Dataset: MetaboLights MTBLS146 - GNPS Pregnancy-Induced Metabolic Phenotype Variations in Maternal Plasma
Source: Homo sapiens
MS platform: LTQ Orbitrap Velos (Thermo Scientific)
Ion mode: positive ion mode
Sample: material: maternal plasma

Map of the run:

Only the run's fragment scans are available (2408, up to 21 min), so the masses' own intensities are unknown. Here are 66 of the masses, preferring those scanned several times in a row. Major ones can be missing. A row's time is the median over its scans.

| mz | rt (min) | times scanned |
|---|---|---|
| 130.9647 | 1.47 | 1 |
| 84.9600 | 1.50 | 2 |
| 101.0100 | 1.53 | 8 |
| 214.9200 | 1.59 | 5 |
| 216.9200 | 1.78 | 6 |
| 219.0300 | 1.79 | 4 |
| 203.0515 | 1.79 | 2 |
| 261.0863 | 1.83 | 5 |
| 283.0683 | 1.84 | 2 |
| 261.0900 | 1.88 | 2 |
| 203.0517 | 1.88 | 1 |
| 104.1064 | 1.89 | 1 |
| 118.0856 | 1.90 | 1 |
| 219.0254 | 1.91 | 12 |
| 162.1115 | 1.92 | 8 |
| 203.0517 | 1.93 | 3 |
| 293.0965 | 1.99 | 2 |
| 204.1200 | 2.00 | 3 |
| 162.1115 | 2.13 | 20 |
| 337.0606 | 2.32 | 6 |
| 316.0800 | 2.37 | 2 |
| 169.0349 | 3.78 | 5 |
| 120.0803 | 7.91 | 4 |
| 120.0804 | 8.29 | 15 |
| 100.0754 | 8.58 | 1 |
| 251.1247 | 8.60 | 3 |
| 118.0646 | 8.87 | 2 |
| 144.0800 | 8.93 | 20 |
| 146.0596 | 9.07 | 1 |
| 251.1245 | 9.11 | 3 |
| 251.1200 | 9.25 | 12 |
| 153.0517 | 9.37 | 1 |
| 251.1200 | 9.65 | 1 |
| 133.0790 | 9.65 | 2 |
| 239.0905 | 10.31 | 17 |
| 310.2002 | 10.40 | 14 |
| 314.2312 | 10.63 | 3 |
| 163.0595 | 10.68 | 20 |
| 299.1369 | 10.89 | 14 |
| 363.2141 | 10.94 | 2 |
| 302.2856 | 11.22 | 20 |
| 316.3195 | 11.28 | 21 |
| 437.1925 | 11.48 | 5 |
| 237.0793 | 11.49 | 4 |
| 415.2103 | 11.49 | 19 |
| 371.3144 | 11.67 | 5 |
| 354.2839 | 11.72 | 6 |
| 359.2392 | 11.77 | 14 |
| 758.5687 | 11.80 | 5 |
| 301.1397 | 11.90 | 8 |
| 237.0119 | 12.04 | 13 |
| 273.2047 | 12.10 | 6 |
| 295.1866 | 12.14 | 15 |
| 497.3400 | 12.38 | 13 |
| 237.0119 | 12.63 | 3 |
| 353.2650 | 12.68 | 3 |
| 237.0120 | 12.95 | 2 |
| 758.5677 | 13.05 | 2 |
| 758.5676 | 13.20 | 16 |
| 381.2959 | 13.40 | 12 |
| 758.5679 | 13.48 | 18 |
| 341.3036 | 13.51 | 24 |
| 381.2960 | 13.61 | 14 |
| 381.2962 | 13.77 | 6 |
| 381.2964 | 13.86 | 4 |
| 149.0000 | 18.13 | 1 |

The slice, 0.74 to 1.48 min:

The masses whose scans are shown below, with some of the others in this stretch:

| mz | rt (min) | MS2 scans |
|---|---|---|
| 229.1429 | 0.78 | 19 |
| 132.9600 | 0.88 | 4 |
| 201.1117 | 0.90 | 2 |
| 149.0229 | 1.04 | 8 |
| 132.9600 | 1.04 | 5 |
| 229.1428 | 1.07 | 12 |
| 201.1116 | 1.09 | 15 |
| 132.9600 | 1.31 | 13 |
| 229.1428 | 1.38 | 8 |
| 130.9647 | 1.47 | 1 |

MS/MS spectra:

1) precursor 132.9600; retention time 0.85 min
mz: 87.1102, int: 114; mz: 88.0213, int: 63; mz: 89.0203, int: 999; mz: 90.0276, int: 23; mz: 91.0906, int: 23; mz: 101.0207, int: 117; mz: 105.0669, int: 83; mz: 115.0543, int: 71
Reads as inorganic or metal-containing ion. A better scan would help confirm this. Estimated probability 0.78.

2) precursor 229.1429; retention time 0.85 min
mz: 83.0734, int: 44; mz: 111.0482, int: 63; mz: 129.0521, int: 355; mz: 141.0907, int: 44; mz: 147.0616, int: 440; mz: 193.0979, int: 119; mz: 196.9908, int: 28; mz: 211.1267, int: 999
Ion formula probably C12H21O4+. A better scan would help confirm this. Much of the strong signal is not assigned to this ion.

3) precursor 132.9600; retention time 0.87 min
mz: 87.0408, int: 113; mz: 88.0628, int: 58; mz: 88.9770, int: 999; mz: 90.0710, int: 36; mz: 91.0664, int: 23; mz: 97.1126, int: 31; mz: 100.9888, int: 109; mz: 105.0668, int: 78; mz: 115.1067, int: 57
Reads as inorganic or metal-containing ion. A better scan would help confirm this. Estimated probability 0.78.

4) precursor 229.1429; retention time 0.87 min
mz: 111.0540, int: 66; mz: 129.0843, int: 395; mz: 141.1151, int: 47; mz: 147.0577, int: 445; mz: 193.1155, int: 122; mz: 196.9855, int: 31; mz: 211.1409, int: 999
Ion formula probably C12H21O4+. A better scan would help confirm this. Much of the strong signal is not assigned to this ion.

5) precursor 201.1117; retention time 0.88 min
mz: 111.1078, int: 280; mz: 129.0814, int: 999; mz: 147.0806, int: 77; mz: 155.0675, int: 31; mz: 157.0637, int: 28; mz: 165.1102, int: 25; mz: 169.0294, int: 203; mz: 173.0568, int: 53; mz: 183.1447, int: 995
Ion formula probably C10H17O4+. A better scan would help confirm this. Much of the strong signal is not assigned to this ion.

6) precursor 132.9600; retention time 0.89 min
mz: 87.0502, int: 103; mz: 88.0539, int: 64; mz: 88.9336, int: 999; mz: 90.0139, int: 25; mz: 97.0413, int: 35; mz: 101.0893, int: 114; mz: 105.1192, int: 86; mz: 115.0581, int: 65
Reads as inorganic or metal-containing ion. A better scan would help confirm this. Estimated probability 0.78.

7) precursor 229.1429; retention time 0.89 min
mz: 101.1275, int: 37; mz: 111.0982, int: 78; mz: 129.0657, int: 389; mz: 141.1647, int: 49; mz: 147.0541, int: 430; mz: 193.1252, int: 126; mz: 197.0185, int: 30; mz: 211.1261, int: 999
Ion formula probably C12H21O4+. A better scan would help confirm this. Much of the strong signal is not assigned to this ion.

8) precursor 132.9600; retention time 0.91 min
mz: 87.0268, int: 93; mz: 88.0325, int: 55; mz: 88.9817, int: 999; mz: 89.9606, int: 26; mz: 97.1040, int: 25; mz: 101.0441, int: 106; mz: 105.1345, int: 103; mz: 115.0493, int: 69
Reads as inorganic or metal-containing ion. A better scan would help confirm this. Estimated probability 0.78.

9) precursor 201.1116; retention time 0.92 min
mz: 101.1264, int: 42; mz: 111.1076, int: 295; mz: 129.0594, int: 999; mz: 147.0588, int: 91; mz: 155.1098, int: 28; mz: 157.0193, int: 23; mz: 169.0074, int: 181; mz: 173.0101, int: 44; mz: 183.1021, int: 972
Ion formula probably C10H17O4+. A better scan would help confirm this. Much of the strong signal is not assigned to this ion.

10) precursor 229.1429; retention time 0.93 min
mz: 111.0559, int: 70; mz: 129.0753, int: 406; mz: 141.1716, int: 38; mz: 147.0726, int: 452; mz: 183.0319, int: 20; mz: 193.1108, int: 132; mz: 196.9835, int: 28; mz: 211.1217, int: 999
Ion formula probably C12H21O4+. A better scan would help confirm this. Much of the strong signal is not assigned to this ion.

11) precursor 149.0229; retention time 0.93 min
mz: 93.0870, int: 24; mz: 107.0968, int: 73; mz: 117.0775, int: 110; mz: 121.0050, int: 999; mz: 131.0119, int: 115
Ion formula probably C8H5O3+. A better scan would help confirm this. Much of the strong signal is not assigned to this ion.

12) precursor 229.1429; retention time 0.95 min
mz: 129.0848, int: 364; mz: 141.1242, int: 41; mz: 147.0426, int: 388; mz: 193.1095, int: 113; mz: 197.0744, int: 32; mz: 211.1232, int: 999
Ion formula probably C12H21O4+. A better scan would help confirm this. Much of the strong signal is not assigned to this ion.

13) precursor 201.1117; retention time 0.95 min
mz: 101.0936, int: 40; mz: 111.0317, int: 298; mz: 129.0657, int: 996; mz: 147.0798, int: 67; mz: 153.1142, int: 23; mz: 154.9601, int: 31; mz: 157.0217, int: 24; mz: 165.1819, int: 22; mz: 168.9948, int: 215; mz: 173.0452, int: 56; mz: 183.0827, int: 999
Ion formula probably C10H17O4+. A better scan would help confirm this. Much of the strong signal is not assigned to this ion.

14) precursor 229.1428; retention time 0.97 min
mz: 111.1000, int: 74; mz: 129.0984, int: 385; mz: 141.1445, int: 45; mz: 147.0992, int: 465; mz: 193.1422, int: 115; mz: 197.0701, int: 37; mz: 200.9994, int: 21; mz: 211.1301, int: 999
Ion formula probably C12H21O4+. A better scan would help confirm this.

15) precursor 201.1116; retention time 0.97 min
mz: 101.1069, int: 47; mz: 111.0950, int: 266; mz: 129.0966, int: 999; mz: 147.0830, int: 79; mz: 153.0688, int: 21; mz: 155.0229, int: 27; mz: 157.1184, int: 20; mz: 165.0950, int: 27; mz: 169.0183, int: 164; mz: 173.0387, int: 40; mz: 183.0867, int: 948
Ion formula probably C10H17O4+. A better scan would help confirm this. Much of the strong signal is not assigned to this ion.

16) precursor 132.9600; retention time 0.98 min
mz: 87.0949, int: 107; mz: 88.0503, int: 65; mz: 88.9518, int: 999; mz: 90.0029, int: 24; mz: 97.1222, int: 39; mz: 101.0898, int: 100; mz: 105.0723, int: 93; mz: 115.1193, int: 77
Reads as inorganic or metal-containing ion. A better scan would help confirm this. Estimated probability 0.78.

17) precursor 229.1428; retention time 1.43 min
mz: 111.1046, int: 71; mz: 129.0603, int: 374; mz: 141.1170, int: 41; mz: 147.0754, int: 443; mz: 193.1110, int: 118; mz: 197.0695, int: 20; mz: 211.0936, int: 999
Ion formula probably C12H21O4+. A better scan would help confirm this. Much of the strong signal is not assigned to this ion.

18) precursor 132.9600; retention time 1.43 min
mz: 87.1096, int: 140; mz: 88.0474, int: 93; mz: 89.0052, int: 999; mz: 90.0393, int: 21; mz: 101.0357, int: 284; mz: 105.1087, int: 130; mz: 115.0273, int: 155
Reads as inorganic or metal-containing ion. A better scan would help confirm this. Estimated probability 0.78.

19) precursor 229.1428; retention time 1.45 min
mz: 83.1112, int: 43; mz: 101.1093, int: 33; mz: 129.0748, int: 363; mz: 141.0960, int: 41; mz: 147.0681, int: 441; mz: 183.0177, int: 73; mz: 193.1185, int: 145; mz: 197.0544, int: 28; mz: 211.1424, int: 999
Ion formula probably C12H21O4+. A better scan would help confirm this. Much of the strong signal is not assigned to this ion.

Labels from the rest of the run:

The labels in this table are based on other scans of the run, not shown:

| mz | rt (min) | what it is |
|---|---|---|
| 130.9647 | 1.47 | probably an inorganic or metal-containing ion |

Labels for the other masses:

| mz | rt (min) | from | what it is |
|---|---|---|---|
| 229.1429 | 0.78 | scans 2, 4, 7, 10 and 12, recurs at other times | tentatively C12H21O4+ (the spectrum may be mixed) (perhaps background, or a peak's tail) |
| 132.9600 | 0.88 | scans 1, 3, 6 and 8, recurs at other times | probably an inorganic or metal-containing ion (perhaps background, or a peak's tail) |
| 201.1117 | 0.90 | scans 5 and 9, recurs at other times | tentatively C10H17O4+ (the spectrum may be mixed) (perhaps background, or a peak's tail) |
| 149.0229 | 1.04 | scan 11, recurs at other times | tentatively C8H5O3+ (the spectrum may be mixed) (perhaps background, or a peak's tail) |
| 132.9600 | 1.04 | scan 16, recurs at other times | probably an inorganic or metal-containing ion (perhaps background, or a peak's tail) |
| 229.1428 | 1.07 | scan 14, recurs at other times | tentatively C12H21O4+ (perhaps background, or a peak's tail) |
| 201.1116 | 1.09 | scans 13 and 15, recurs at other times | tentatively C10H17O4+ (the spectrum may be mixed) (perhaps background, or a peak's tail) |
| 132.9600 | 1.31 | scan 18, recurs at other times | probably an inorganic or metal-containing ion (perhaps background, or a peak's tail) |
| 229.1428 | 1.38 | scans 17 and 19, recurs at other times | tentatively C12H21O4+ (the spectrum may be mixed) (perhaps background, or a peak's tail) |